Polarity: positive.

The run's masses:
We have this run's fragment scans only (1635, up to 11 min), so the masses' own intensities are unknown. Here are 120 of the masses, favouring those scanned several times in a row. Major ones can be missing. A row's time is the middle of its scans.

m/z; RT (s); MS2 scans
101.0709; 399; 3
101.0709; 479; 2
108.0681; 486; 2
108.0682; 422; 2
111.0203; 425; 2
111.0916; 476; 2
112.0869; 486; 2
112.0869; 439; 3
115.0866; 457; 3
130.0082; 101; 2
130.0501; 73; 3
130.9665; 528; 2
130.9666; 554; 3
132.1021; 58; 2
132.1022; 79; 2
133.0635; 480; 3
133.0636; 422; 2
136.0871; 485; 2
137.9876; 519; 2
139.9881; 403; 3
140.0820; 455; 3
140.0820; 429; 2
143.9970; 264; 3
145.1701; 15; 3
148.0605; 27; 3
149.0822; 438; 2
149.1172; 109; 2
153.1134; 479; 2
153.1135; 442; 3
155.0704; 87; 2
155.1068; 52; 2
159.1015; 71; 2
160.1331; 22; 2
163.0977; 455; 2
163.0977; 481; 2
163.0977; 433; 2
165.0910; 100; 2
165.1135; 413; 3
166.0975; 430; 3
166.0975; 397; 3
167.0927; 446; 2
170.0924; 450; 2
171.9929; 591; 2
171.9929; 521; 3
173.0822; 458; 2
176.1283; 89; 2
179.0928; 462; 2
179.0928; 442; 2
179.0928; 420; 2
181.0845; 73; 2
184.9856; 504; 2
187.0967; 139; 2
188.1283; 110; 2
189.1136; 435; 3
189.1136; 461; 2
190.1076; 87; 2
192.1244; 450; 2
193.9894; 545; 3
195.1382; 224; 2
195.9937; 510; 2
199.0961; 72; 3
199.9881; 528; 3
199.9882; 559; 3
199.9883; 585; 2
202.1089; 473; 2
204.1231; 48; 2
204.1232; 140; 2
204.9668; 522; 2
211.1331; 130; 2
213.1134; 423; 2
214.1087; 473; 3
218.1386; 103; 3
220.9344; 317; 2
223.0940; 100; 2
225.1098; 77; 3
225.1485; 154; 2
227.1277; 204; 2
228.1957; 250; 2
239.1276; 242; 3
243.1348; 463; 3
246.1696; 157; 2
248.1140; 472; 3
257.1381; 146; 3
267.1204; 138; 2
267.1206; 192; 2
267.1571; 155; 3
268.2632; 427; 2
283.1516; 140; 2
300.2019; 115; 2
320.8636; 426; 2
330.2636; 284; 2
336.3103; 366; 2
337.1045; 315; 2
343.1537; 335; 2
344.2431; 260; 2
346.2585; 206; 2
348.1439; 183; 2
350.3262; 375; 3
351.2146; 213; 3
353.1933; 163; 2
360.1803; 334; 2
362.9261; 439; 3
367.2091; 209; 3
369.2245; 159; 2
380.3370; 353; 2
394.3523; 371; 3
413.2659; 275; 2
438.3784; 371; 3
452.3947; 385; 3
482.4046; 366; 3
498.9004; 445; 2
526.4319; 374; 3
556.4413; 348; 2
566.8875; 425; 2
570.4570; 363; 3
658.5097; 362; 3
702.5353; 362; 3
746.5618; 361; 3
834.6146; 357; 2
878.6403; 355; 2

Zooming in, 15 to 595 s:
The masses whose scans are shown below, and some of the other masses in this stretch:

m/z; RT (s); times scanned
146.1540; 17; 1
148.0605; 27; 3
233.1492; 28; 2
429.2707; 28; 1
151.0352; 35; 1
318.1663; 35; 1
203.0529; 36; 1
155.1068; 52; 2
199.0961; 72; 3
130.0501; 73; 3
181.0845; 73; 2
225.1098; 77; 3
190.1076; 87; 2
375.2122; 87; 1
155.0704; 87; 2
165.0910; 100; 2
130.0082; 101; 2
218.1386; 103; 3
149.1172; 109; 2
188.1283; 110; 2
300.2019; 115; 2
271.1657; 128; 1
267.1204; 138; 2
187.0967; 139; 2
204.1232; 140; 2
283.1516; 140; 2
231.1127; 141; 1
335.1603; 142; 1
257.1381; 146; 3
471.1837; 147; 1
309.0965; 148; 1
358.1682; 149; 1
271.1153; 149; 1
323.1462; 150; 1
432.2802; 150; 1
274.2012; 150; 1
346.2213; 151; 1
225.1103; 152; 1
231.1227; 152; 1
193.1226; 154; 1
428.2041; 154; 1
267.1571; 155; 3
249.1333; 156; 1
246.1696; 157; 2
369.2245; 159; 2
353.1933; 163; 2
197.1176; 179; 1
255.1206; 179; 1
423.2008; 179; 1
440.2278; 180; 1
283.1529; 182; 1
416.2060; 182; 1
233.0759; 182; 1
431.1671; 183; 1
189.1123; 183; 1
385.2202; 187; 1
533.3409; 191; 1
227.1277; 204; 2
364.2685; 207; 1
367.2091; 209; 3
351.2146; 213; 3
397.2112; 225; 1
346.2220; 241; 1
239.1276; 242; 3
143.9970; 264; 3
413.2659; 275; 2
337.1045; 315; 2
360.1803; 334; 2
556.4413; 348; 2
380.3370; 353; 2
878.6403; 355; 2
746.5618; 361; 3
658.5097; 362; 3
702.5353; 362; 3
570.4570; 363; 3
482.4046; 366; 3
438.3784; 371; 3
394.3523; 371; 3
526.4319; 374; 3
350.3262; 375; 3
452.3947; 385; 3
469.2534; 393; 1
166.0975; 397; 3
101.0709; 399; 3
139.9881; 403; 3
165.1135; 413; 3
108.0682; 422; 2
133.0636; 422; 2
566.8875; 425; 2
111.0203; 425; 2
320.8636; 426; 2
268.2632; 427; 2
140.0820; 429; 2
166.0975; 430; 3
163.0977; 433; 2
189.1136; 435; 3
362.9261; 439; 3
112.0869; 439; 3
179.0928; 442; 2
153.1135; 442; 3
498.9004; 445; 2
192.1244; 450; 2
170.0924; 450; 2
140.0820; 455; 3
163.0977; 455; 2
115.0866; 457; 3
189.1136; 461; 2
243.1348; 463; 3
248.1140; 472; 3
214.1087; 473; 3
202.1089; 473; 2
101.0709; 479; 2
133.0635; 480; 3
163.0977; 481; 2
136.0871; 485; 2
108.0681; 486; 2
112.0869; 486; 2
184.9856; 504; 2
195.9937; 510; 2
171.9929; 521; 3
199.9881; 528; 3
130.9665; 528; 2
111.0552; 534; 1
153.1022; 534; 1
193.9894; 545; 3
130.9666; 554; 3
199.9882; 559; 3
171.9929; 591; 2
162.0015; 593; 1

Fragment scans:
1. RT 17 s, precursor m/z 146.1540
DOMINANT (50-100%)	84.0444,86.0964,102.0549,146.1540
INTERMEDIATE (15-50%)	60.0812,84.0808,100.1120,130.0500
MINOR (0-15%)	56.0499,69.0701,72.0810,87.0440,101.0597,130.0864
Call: Ion formula probably C8H20NO+.

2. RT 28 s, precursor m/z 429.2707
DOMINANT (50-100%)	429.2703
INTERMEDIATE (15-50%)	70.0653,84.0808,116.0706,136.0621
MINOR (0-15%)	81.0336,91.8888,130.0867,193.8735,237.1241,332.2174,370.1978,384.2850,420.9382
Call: Tentatively Valylproline, CC(C)C(N)C(=O)N1CCCC1C(=O)O or a related isomer (C10H18N2O3, [2M+H]+). Another ion of the same compound would help confirm this.
Peak assignments: 70.0653 C4H8N+; 81.0336 C5H5O+; 84.0808 C5H10N+; 116.0706 C5H10NO2+; 130.0867 C6H12NO2+; 237.1241 C12H17N2O3+; 332.2174 C15H30N3O5+ (C5H7NO lost); 370.1978 C17H28N3O6+ (C3H9N lost); 429.2703 C20H37N4O6+ (precursor)

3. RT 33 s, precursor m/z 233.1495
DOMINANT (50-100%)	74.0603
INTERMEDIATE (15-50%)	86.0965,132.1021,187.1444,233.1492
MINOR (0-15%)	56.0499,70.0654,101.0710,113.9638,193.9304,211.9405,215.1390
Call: Ion C10H21N2O4+, likely [M+H]+ of C10H20N2O4; structure open. Class: Carboxylic acids and derivatives.
Peak assignments: 56.0499 C3H6N+; 70.0654 C4H8N+; 74.0603 C3H8NO+; 86.0965 C5H12N+; 101.0710 C4H9N2O+; 132.1021 C6H14NO2+; 187.1444 C9H19N2O2+ (CH2O2 lost); 215.1390 C10H19N2O3+ (H2O lost); 233.1492 C10H21N2O4+ (precursor)

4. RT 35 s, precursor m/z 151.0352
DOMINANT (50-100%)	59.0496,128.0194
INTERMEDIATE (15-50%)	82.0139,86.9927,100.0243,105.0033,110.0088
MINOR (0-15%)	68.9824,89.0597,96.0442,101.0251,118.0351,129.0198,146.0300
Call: Likely magnesium adduct ion: MgC5H7N2O2+. This scan alone may not settle the call.

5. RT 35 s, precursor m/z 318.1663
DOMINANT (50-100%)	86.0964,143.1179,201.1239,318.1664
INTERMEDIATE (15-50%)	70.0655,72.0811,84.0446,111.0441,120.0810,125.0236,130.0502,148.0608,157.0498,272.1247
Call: Ion C13H24N3O6+, likely [M+H]+ of C13H23N3O6; structure open.
Peak assignments: 70.0655 C4H8N+; 72.0811 C4H10N+; 84.0446 C4H6NO+; 86.0964 C5H12N+; 111.0441 C6H7O2+; 120.0810 C8H10N+; 125.0236 C6H5O3+; 130.0502 C5H8NO3+; 143.1179 C7H15N2O+; 148.0608 C5H10NO4+; 157.0498 C7H9O4+; 201.1239 C9H17N2O3+; 272.1247 C11H18N3O5+ (C2H6O lost); 318.1664 C13H24N3O6+ (precursor)
Structure candidates for C13H23N3O6 [M+H]+, most likely first: Gly-Leu-Glu, CC(C)CC(NC(=O)CN)C(=O)NC(CCC(=O)O)C(=O)O: 0.10; Gly-Ile-Glu, CCC(C)C(NC(=O)CN)C(=O)NC(CCC(=O)O)C(=O)O: 0.07; Leu-Gly-Glu, CC(C)CC(N)C(=O)NCC(=O)NC(CCC(=O)O)C(=O)O: 0.06; something else: 0.77

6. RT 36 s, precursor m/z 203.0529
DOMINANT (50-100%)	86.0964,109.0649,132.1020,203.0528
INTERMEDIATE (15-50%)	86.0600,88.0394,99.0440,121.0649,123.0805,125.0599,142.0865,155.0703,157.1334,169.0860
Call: Formula: undetermined. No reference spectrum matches.

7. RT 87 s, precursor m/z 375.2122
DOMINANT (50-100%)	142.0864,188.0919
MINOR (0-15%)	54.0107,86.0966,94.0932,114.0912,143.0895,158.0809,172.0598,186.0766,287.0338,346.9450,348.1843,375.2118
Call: Ion formula probably C17H31N2O7+. Another ion of the same compound would help confirm this.
Peak assignments: 86.0966 C5H12N+; 114.0912 C6H12NO+; 142.0864 C7H12NO2+; 158.0809 C7H12NO3+; 172.0598 C7H10NO4+; 186.0766 C8H12NO4+; 188.0919 C8H14NO4+; 375.2118 C17H31N2O7+ (precursor)

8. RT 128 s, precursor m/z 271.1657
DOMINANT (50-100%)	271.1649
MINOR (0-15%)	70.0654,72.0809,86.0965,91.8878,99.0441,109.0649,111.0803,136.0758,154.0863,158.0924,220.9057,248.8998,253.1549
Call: Ion formula probably C13H23N2O4+. This scan alone may not settle the call.
Peak assignments: 70.0654 C4H8N+; 72.0809 C4H10N+; 86.0965 C5H12N+; 99.0441 C5H7O2+; 109.0649 C7H9O+; 111.0803 C7H11O+; 136.0758 C8H10NO+; 154.0863 C8H12NO2+; 253.1549 C13H21N2O3+ (H2O lost); 271.1649 C13H23N2O4+ (precursor)

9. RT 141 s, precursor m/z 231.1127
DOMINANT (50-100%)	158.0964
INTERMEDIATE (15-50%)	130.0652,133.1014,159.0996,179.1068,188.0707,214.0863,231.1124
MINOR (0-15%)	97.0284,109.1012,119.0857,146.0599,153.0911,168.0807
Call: [M+H]+ of C13H14N2O2, probably Tetrahydroharman-3-carboxylic acid, CC1NC(C(=O)O)Cc2c1[nH]c1ccccc21.
Peak assignments: 97.0284 C5H5O2+; 119.0857 C9H11+; 130.0652 C9H8N+ indolylmethyl (quinolinium); 133.1014 C10H13+ (C3H2N2O2 lost); 146.0599 C9H8NO+ (C4H7NO lost); 153.0911 C9H13O2+ (C4H2N2 lost); 158.0964 C11H12N+ (C2H3NO2 lost); 168.0807 C12H10N+ (CH5NO2 lost); 188.0707 C11H10NO2+ (C2H5N lost); 214.0863 C13H12NO2+ (NH3 lost); 231.1124 C13H15N2O2+ (precursor)
Structure candidates for C13H14N2O2 [M+H]+, most likely first: Tetrahydroharman-3-carboxylic acid, CC1NC(C(=O)O)Cc2c1[nH]c1ccccc21: 0.76; CC1c2c([nH]c3ccccc23)CNC1C(=O)O: 0.06; something else: 0.18

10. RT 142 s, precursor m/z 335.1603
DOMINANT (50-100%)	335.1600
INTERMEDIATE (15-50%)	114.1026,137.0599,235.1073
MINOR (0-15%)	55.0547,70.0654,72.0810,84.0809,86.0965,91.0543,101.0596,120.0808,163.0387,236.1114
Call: Ion formula probably C17H23N2O5+. This scan alone may not settle the call.
Peak assignments: 55.0547 C4H7+; 70.0654 C4H8N+; 72.0810 C4H10N+; 84.0809 C5H10N+; 86.0965 C5H12N+; 91.0543 C7H7+; 101.0596 C5H9O2+; 120.0808 C8H10N+; 137.0599 C8H9O2+; 163.0387 C9H7O3+; 235.1073 C12H15N2O3+; 335.1600 C17H23N2O5+ (precursor)

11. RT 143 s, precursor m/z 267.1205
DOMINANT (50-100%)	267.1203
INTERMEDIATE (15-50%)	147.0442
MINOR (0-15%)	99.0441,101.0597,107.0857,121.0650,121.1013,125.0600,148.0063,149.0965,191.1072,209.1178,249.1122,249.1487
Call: Low-mass fragments fit 125.0600 C7H9O2+, 121.1013 C9H13+, 107.0857 C8H11+, 101.0597 C5H9O2+, 99.0441 C5H7O2+. Formula: undetermined. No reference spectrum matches.

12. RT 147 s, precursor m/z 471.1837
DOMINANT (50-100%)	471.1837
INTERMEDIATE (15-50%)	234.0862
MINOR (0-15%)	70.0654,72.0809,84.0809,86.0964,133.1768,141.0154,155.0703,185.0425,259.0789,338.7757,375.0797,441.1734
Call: Losses from the precursor: CH2O to 441.1734. Low-mass fragments fit 155.0703 C8H11O3+, 86.0964 C5H12N+, 84.0809 C5H10N+, 72.0809 C4H10N+, 70.0654 C4H8N+. Commonly read as 86.0964 (leucine or isoleucine immonium), 84.0809 (lysine or pipecolate immonium), 70.0654 (proline immonium), though other structures fit. Formula: undetermined. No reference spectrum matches.

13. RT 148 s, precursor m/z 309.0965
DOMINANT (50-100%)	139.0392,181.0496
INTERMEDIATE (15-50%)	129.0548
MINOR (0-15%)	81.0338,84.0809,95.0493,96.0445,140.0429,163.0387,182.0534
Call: Ion formula probably C15H17O7+.
Peak assignments: 81.0338 C5H5O+; 95.0493 C6H7O+; 129.0548 C6H9O3+; 139.0392 C7H7O3+; 163.0387 C9H7O3+; 181.0496 C9H9O4+

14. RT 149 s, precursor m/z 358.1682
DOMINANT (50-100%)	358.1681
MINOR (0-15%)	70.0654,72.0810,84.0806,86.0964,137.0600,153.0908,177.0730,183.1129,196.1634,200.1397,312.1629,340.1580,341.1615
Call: Losses from the precursor: H2O to 340.1580, CH2O2 to 312.1629. Low-mass fragments fit 137.0600 C8H9O2+, 86.0964 C5H12N+, 84.0806 C5H10N+, 72.0810 C4H10N+, 70.0654 C4H8N+. Commonly read as 86.0964 (leucine or isoleucine immonium), 84.0806 (lysine or pipecolate immonium), 70.0654 (proline immonium), though other structures fit. Formula: undetermined. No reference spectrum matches.

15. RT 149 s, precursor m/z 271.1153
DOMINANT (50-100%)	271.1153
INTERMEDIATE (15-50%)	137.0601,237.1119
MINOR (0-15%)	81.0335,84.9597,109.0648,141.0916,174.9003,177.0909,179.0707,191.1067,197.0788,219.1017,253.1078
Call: Low-mass fragments fit 141.0916 C8H13O2+, 109.0648 C7H9O+, 81.0335 C5H5O+. Formula: undetermined. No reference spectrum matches.

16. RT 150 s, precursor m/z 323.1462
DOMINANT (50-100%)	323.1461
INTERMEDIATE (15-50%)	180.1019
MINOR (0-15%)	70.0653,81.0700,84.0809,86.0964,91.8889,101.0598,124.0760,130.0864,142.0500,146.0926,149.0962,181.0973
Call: Ion formula probably C13H19N6O4+. This scan alone may not settle the call.
Peak assignments: 70.0653 C4H8N+; 81.0700 C6H9+; 84.0809 C5H10N+; 86.0964 C5H12N+; 101.0598 C5H9O2+; 124.0760 C7H10NO+; 130.0864 C6H12NO2+; 142.0500 C6H8NO3+; 146.0926 C5H12N3O2+; 180.1019 C10H14NO2+; 181.0973 C9H13N2O2+; 323.1461 C13H19N6O4+ (precursor)
Structure candidates for C13H18N6O4 [M+H]+, most likely first: CCN(CC)CCNc1n[n+]([O-])c2cc([N+](=O)[O-])ccc2[n+]1[O-]: 0.27; something else: 0.73

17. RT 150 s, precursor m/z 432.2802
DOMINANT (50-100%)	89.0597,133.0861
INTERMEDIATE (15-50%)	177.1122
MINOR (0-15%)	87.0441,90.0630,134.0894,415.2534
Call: [M+NH4]+ of C18H38O10, probably Nonaethylene glycol, OCCOCCOCCOCCOCCOCCOCCOCCOCCO. Class: Organooxygen compounds.
Peak assignments: 87.0441 C4H7O2+; 89.0597 C4H9O2+ (*CCOCCO); 133.0861 C6H13O3+ (*CCOCCOCCO); 177.1122 C8H17O4+ (*CCOCCOCCOCCO); 415.2534 C18H39O10+ (NH3 lost)
Structure candidates for C18H38O10 [M+NH4]+, most likely first: Nonaethylene glycol, OCCOCCOCCOCCOCCOCCOCCOCCOCCO: 0.88; something else: 0.12

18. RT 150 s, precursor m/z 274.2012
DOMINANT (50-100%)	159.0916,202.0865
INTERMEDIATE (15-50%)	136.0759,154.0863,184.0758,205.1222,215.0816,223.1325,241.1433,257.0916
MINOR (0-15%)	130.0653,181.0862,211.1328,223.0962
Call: Ion formula C14H28NO4+; adduct and structure open. This scan alone may not settle the call. Much of the strong signal is not assigned to this ion.

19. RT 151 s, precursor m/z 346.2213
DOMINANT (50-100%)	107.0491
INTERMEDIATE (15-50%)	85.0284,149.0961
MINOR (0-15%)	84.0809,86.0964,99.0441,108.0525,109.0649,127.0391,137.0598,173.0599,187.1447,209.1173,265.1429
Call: Ion formula probably C17H32NO6+. This scan alone may not settle the call.
Peak assignments: 84.0809 C5H10N+; 85.0284 C4H5O2+; 86.0964 C5H12N+; 99.0441 C5H7O2+; 107.0491 C7H7O+; 109.0649 C7H9O+; 127.0391 C6H7O3+; 137.0598 C8H9O2+; 149.0961 C10H13O+; 173.0599 C11H9O2+; 265.1429 C15H21O4+

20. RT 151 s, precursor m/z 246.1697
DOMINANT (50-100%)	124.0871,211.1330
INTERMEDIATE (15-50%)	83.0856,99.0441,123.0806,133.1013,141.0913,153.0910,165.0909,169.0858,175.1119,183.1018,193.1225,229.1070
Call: Ion C12H24NO4+, likely [M+NH4]+ of C12H20O4; structure open.
Peak assignments: 83.0856 C6H11+; 99.0441 C5H7O2+; 123.0806 C8H11O+; 133.1013 C10H13+; 141.0913 C8H13O2+; 153.0910 C9H13O2+; 165.0909 C10H13O2+; 169.0858 C9H13O3+; 175.1119 C12H15O+; 183.1018 C10H15O3+; 193.1225 C12H17O2+ (2 H2O + NH3 lost); 211.1330 C12H19O3+ (H2O + NH3 lost)
Structure candidates for C12H20O4 [M+NH4]+, most likely first: CC(=O)CCC(=O)CCCCCCC(=O)O (in silico): 0.06; 3-(5,6-dihydroxyheptyl)-4-methyl-2H-furan-5-one, CC1=C(CCCCC(O)C(C)O)COC1=O: 0.04; something else: 0.90

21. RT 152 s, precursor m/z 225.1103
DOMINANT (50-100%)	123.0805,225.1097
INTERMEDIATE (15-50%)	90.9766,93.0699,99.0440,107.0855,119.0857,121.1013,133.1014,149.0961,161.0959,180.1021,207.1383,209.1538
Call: Ion formula probably C10H18NaO4+. The call may need more than this one scan.
Peak assignments: 93.0699 C7H9+; 99.0440 C5H7O2+; 107.0855 C8H11+; 119.0857 C9H11+; 121.1013 C9H13+; 123.0805 C8H11O+; 133.1014 C10H13+; 149.0961 C10H13O+; 225.1097 C10H18NaO4+ (precursor)

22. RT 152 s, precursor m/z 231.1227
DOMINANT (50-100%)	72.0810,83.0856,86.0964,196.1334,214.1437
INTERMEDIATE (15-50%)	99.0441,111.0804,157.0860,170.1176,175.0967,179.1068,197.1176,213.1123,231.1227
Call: Losses from the precursor: H2O to 213.1123. Low-mass fragments fit 170.1176 C9H16NO2+, 157.0860 C8H13O3+, 111.0804 C7H11O+, 99.0441 C5H7O2+, 86.0964 C5H12N+, 83.0856 C6H11+, 72.0810 C4H10N+. Commonly read as 86.0964 (leucine or isoleucine immonium), though other structures fit. Formula: undetermined. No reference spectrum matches.

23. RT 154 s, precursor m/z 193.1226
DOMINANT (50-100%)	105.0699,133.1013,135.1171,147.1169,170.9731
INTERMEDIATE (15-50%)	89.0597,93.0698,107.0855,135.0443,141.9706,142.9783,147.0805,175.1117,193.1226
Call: Losses from the precursor: H2O to 175.1117, CH2O2 to 147.1169, C2H6O to 147.0805, C2H4O2 to 133.1013. Low-mass fragments fit 147.1169 C11H15+, 135.1171 C10H15+, 133.1013 C10H13+, 107.0855 C8H11+, 105.0699 C8H9+, 93.0698 C7H9+, 89.0597 C4H9O2+. Commonly read as 89.0597 (polyethylene glycol unit), though other structures fit. Formula: undetermined. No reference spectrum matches.

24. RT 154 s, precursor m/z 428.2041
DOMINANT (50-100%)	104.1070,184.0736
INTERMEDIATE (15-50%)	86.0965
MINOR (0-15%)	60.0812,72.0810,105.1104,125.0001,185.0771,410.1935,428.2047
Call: Likely the lipid LPC 9:1;O2 (C17H34NO9P, [M+H]+).
Peak assignments: 60.0812 C3H10N+; 72.0810 C4H10N+; 86.0965 C5H12N+; 104.1070 C5H14NO+; 125.0001 C2H6O4P+; 184.0736 C5H15NO4P+; 410.1935 C17H33NO8P+ (H2O lost); 428.2047 C17H35NO9P+ (precursor)

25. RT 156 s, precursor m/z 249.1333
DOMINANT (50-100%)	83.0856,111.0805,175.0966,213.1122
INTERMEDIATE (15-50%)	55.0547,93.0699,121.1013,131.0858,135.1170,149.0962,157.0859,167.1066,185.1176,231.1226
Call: A weak lead: MG 8:1;O2, C11H20O6, [M+H]+.
Peak assignments: 55.0547 C4H7+; 83.0856 C6H11+; 93.0699 C7H9+; 111.0805 C7H11O+; 121.1013 C9H13+; 131.0858 C10H11+; 135.1170 C10H15+; 149.0962 C10H13O+; 157.0859 C8H13O3+ (C3H8O3 lost); 167.1066 C10H15O2+; 175.0966 C8H15O4+ (C3H6O2 lost); 185.1176 C10H17O3+ (CH2O2 + H2O lost); 213.1122 C11H17O4+ (2 H2O lost); 231.1226 C11H19O5+ (H2O lost)

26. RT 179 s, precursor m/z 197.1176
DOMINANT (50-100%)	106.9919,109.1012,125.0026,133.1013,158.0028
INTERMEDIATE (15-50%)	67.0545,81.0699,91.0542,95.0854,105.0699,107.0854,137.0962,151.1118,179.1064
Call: Tentatively Loliolide, CC1(C)CC(O)CC2(C)OC(=O)C=C12 (C11H16O3, [M+H]+). This scan alone may not settle the call.
Peak assignments: 67.0545 C5H7+; 81.0699 C6H9+; 91.0542 C7H7+; 95.0854 C7H11+; 105.0699 C8H9+ (C3H8O3 lost); 107.0854 C8H11+ (C3H6O3 lost); 109.1012 C8H13+ (C3H4O3 lost); 133.1013 C10H13+ (CH2O2 + H2O lost); 137.0962 C9H13O+ (C2H4O2 lost); 151.1118 C10H15O+ (CH2O2 lost); 179.1064 C11H15O2+ (H2O lost)
Structure candidates for C11H16O3 [M+H]+, most likely first: Loliolide, CC1(C)CC(O)CC2(C)OC(=O)C=C12: 0.61; Aspergone C, CCCC1=CC(=CCC(C)O)OC1=O: 0.03; something else: 0.36

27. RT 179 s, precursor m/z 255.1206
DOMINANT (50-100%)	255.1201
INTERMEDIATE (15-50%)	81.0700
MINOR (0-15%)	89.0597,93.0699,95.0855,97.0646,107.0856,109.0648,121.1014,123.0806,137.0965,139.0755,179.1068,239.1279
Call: Ion formula probably C11H20NaO5+. This scan alone may not settle the call.
Peak assignments: 81.0700 C6H9+; 89.0597 C4H9O2+; 93.0699 C7H9+; 95.0855 C7H11+; 97.0646 C6H9O+; 107.0856 C8H11+; 109.0648 C7H9O+; 121.1014 C9H13+; 123.0806 C8H11O+; 137.0965 C9H13O+; 139.0755 C8H11O2+; 179.1068 C11H15O2+; 255.1201 C11H20NaO5+ (precursor)

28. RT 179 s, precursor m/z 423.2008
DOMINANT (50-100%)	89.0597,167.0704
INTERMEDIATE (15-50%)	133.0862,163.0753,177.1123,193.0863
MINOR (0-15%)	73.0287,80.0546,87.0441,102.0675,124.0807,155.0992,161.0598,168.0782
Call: Ion formula probably C22H31O8+. Another ion of the same compound would help confirm this.
Peak assignments: 73.0287 C3H5O2+; 87.0441 C4H7O2+; 89.0597 C4H9O2+; 133.0862 C6H13O3+; 161.0598 C10H9O2+; 163.0753 C10H11O2+; 167.0704 C9H11O3+; 177.1123 C8H17O4+; 193.0863 C11H13O3+

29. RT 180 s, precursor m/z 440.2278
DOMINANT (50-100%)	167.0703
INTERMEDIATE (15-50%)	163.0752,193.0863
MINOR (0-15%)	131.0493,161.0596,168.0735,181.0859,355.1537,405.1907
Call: Tentatively 5,5'-Dimethoxysecoisolariciresinol, COc1cc(CC(CO)C(CO)Cc2cc(OC)c(O)c(OC)c2)cc(OC)c1O (C22H30O8, [M+NH4]+). Class: Dibenzylbutane lignans.
Peak assignments: 131.0493 C9H7O+; 161.0596 C10H9O2+; 163.0752 C10H11O2+; 167.0703 C9H11O3+; 181.0859 C10H13O3+; 193.0863 C11H13O3+; 355.1537 C21H23O5+; 405.1907 C22H29O7+ (H2O + NH3 lost)
Structure candidates for C22H30O8 [M+NH4]+, most likely first: 5,5'-Dimethoxysecoisolariciresinol, COc1cc(CC(CO)C(CO)Cc2cc(OC)c(O)c(OC)c2)cc(OC)c1O: 0.54; something else: 0.46

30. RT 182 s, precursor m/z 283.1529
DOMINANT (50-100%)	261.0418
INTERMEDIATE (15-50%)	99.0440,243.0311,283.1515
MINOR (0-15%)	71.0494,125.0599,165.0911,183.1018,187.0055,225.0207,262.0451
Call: Low-mass fragments fit 165.0911 C10H13O2+, 99.0440 C5H7O2+. Formula: undetermined. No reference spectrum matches.

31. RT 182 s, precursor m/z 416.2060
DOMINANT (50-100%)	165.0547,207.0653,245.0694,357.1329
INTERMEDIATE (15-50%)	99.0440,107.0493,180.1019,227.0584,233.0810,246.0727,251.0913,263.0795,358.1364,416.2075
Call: Ion formula probably C23H30NO6+. This scan alone may not settle the call.
Peak assignments: 99.0440 C5H7O2+; 107.0493 C7H7O+; 165.0547 C9H9O3+; 180.1019 C10H14NO2+; 207.0653 C11H11O4+; 227.0584 C13H9NO3+•; 233.0810 C13H13O4+; 251.0913 C13H15O5+; 263.0795 C13H13NO5+•; 357.1329 C20H21O6+ (C3H9N lost); 416.2075 C23H30NO6+ (precursor)

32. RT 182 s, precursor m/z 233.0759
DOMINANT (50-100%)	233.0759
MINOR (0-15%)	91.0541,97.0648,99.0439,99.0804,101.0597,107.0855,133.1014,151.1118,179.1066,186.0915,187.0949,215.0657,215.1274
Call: Losses from the precursor: H2O to 215.0657. Low-mass fragments fit 133.1014 C10H13+, 107.0855 C8H11+, 101.0597 C5H9O2+, 99.0439 C5H7O2+, 91.0541 C7H7+. Commonly read as 91.0541 (benzyl or tropylium), though other structures fit. Formula: undetermined. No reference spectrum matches.

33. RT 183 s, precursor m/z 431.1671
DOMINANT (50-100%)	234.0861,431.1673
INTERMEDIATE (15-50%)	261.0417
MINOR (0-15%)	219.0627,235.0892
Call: Tentatively COc1cc(C(O)C(CO)Oc2c(OC)cc(CCCO)cc2OC)ccc1O (C21H28O8, [M+Na]+).
Peak assignments: 219.0627 C10H12NaO4+; 234.0861 C11H15NaO4+•; 431.1673 C21H28NaO8+ (precursor)
Structure candidates for C21H28O8 [M+Na]+, most likely first: COc1cc(C(O)C(CO)Oc2c(OC)cc(CCCO)cc2OC)ccc1O: 0.65; COc1cc(C(O)CCO)cc(Oc2c(OC)cc(CCCO)cc2OC)c1O: 0.03; something else: 0.32

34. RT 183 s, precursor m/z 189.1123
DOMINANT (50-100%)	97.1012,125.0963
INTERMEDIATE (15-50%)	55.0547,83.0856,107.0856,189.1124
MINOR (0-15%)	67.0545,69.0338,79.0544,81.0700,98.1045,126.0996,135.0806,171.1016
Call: [M+H]+, C9H16O4, O=C(O)CCCCCCCC(=O)O, Azelaic acid [level 2] Regioisomers cannot be ruled out by MS2. Compound class: Fatty Acyls.
Peak assignments: 55.0547 C4H7+; 67.0545 C5H7+; 69.0338 C4H5O+; 79.0544 C6H7+; 81.0700 C6H9+; 83.0856 C6H11+; 97.1012 C7H13+ (C2H4O4 lost); 107.0856 C8H11+; 125.0963 C8H13O+ (CH2O2 + H2O lost); 135.0806 C9H11O+ (3 H2O lost); 171.1016 C9H15O3+ (H2O lost); 189.1124 C9H17O4+ (precursor)

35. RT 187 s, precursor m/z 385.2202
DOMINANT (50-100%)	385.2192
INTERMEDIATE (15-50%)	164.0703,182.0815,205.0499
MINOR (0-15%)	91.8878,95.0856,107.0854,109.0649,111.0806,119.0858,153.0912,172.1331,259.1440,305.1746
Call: Ion formula probably C18H34NaO7+. Another ion of the same compound would help confirm this.

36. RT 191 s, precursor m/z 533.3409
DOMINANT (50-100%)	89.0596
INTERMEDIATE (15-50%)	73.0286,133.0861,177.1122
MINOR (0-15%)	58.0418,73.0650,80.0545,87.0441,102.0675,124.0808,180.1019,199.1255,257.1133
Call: Low-mass fragments fit 133.0861 C6H13O3+, 89.0596 C4H9O2+, 87.0441 C4H7O2+, 73.0286 C3H5O2+. Commonly read as 133.0861 (polyethylene glycol unit), 89.0596 (polyethylene glycol unit), though other structures fit. Formula: undetermined. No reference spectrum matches.

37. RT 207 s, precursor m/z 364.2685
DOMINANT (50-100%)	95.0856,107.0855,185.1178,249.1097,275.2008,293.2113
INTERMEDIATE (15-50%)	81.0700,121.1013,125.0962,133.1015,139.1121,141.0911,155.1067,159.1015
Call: Ion formula probably C18H38NO6+.
Peak assignments: 81.0700 C6H9+; 95.0856 C7H11+; 107.0855 C8H11+; 121.1013 C9H13+; 125.0962 C8H13O+; 133.1015 C10H13+; 139.1121 C9H15O+; 141.0911 C8H13O2+; 155.1067 C9H15O2+; 159.1015 C8H15O3+; 185.1178 C10H17O3+; 275.2008 C18H27O2+; 293.2113 C18H29O3+

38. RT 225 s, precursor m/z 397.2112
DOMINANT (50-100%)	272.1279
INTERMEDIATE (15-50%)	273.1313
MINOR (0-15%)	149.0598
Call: Ion C23H29N2O4+, likely [M+H]+ of C23H28N2O4; structure open.
Peak assignments: 149.0598 C9H9O2+; 272.1279 C16H18NO3+

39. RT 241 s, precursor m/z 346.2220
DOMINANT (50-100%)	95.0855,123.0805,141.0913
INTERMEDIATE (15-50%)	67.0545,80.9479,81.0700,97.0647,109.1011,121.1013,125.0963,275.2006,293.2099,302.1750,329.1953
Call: Ion C17H32NO6+, likely [M+NH4]+ of C17H28O6; structure open.
Peak assignments: 67.0545 C5H7+; 81.0700 C6H9+; 95.0855 C7H11+; 97.0647 C6H9O+; 109.1011 C8H13+; 121.1013 C9H13+; 123.0805 C8H11O+; 125.0963 C8H13O+; 141.0913 C8H13O2+; 329.1953 C17H29O6+ (NH3 lost)

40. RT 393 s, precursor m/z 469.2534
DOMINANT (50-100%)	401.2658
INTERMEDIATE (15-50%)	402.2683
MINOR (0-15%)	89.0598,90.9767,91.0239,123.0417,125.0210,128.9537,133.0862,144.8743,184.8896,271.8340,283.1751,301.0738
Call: Low-mass fragments fit 133.0862 C6H13O3+, 89.0598 C4H9O2+. Formula: undetermined. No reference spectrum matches.

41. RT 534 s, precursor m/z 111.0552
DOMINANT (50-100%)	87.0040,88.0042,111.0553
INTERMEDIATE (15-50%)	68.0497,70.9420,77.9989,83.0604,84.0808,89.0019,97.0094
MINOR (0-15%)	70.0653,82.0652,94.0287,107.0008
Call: Ion formula C5H7N2O+; adduct and structure open. Another ion of the same compound would help confirm this. Much of the strong signal is not assigned to this ion.

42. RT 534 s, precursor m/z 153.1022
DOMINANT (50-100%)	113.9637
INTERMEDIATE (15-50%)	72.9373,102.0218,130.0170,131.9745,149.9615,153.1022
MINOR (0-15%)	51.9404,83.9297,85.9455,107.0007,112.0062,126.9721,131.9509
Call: Ion formula probably C8H13N2O+. Another ion of the same compound would help confirm this. Much of the strong signal is not assigned to this ion.

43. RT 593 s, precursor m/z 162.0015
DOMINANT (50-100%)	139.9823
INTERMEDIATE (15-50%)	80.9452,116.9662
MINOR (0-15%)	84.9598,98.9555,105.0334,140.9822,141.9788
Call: Reads as inorganic or metal-containing ion.

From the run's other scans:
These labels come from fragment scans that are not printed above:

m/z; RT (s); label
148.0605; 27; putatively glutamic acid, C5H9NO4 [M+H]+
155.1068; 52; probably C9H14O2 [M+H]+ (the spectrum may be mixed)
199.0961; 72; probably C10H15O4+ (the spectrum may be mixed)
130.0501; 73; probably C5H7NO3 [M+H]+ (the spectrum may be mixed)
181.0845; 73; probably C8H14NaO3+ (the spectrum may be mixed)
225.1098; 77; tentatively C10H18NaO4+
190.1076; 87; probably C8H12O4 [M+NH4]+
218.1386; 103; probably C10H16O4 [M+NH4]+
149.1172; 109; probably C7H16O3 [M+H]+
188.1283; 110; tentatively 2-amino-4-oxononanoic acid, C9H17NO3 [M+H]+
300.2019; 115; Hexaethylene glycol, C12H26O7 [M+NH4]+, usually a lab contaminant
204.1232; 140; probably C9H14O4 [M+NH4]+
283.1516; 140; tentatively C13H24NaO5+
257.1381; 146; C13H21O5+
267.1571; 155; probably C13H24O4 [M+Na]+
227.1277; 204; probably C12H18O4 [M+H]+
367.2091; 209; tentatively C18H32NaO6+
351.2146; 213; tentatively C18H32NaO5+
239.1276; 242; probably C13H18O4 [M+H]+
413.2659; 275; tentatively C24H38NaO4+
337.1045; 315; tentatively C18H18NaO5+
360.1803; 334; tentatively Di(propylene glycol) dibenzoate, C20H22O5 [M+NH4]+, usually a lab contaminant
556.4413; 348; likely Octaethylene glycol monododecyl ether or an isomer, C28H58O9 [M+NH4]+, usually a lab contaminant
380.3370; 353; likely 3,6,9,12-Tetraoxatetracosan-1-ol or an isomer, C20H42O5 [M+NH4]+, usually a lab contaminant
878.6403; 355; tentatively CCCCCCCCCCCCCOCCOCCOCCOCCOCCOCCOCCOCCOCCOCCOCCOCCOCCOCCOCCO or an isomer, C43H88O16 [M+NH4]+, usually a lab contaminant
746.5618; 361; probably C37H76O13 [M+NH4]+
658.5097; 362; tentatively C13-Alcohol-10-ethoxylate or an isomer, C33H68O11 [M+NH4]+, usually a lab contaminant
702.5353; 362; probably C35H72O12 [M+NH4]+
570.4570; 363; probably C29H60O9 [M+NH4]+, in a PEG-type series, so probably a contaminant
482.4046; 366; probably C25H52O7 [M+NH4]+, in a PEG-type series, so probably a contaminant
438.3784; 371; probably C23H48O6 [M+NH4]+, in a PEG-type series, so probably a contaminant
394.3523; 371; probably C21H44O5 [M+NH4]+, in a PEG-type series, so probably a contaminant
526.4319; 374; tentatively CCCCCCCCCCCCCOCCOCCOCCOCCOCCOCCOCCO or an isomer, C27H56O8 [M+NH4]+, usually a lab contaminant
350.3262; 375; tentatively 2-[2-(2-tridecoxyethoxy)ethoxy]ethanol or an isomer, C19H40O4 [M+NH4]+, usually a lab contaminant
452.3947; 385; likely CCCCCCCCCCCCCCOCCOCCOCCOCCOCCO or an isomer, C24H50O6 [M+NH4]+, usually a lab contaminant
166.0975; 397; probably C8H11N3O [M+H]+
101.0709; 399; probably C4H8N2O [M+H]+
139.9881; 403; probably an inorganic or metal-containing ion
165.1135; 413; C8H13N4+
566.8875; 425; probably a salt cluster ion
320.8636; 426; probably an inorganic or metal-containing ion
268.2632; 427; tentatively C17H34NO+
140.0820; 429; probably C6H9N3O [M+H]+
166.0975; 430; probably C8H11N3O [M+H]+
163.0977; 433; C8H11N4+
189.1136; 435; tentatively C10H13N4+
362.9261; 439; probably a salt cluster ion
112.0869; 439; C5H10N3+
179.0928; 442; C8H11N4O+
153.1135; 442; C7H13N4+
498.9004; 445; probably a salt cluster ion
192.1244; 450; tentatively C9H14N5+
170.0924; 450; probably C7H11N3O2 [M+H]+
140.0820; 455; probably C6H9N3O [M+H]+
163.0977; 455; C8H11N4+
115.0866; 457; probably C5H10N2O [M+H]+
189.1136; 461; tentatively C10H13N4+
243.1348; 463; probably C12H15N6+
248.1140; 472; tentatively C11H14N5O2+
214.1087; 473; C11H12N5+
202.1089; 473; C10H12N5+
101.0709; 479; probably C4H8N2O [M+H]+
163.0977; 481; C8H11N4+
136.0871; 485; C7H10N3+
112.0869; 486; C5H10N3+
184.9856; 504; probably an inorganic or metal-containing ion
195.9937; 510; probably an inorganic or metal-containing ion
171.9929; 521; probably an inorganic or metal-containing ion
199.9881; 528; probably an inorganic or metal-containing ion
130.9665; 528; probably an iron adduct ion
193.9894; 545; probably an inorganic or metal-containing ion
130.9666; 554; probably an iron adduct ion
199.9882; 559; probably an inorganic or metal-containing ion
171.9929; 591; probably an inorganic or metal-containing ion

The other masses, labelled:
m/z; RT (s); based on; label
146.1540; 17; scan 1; tentatively C8H20NO+
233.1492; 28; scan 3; probably C10H20N2O4 [M+H]+
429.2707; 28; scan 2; tentatively Valylproline or an isomer, C10H18N2O3 [2M+H]+
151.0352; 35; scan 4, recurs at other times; probably a magnesium adduct ion (perhaps background, or a peak's tail)
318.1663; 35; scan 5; probably C13H23N3O6 [M+H]+
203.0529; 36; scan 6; not assigned
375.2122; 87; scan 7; tentatively C17H31N2O7+
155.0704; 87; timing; probably [M+H-H2O]+ of the molecule that gives 190.1076 (C8H12O4)
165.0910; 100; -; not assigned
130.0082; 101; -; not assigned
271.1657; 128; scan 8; tentatively C13H23N2O4+
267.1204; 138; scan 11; not assigned
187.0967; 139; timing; probably [M+H]+ of the molecule that gives 204.1232 (C9H14O4)
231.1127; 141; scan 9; likely Tetrahydroharman-3-carboxylic acid, C13H14N2O2 [M+H]+
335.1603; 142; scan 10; tentatively C17H23N2O5+
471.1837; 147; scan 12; not assigned
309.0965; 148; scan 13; tentatively C15H17O7+
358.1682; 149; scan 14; not assigned
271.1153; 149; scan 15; not assigned
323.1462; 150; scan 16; tentatively C13H19N6O4+
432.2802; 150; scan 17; likely Nonaethylene glycol, C18H38O10 [M+NH4]+, usually a lab contaminant
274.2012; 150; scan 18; probably C14H28NO4+ (the spectrum may be mixed)
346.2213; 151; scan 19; tentatively C17H32NO6+
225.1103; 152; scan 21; tentatively C10H18NaO4+
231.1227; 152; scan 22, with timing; probably [M+H-H2O]+ of the molecule that gives 249.1333 (tentatively MG 8:1;O2)
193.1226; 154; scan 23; not assigned
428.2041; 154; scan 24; likely LPC 9:1;O2, C17H34NO9P [M+H]+
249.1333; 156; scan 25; tentatively MG 8:1;O2, C11H20O6 [M+H]+
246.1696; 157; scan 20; probably C12H20O4 [M+NH4]+
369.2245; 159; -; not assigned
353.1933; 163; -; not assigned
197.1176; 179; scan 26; tentatively Loliolide, C11H16O3 [M+H]+
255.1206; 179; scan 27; tentatively C11H20NaO5+
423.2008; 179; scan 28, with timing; probably [M+H]+ of the molecule that gives 440.2278 (tentatively 5,5'-Dimethoxysecoisolariciresinol)
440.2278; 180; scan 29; tentatively 5,5'-Dimethoxysecoisolariciresinol, C22H30O8 [M+NH4]+
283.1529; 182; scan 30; not assigned
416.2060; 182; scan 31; tentatively C23H30NO6+
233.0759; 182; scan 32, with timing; probably [M+2Na-H]+ of the molecule that gives 189.1123 (putatively Azelaic acid)
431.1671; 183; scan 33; tentatively COc1cc(C(O)C(CO)Oc2c(OC)cc(CCCO)cc2OC)ccc1O, C21H28O8 [M+Na]+
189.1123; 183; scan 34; putatively Azelaic acid, C9H16O4 [M+H]+
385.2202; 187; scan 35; tentatively C18H34NaO7+
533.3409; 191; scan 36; not assigned
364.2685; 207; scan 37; tentatively C18H38NO6+
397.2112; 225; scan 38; probably C23H28N2O4 [M+H]+
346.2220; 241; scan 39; probably C17H28O6 [M+NH4]+
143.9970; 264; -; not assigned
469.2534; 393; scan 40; not assigned
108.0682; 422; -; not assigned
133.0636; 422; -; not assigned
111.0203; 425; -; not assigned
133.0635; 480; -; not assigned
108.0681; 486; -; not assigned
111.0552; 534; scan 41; probably C5H7N2O+ (the spectrum may be mixed)
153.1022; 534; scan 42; tentatively C8H13N2O+ (the spectrum may be mixed)
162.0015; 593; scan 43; probably an inorganic or metal-containing ion

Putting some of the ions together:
- At 87 s, 2 masses probably come from one molecule, C8H12O4: 190.1076 [M+NH4]+ and 155.0704 [M+H-H2O]+.
- At 140 s, 2 masses probably come from one molecule, C9H14O4: 204.1232 [M+NH4]+ and 187.0967 [M+H]+.
- At 156 s, 2 masses probably come from one molecule, tentatively MG 8:1;O2 (C11H20O6): 249.1333 [M+H]+ and 231.1227 [M+H-H2O]+.
- At 180 s, 2 masses probably come from one molecule, tentatively 5,5'-Dimethoxysecoisolariciresinol (C22H30O8): 440.2278 [M+NH4]+ and 423.2008 [M+H]+.
- At 183 s, 2 masses probably come from one molecule, putatively Azelaic acid (C9H16O4): 189.1123 [M+H]+ and 233.0759 [M+2Na-H]+.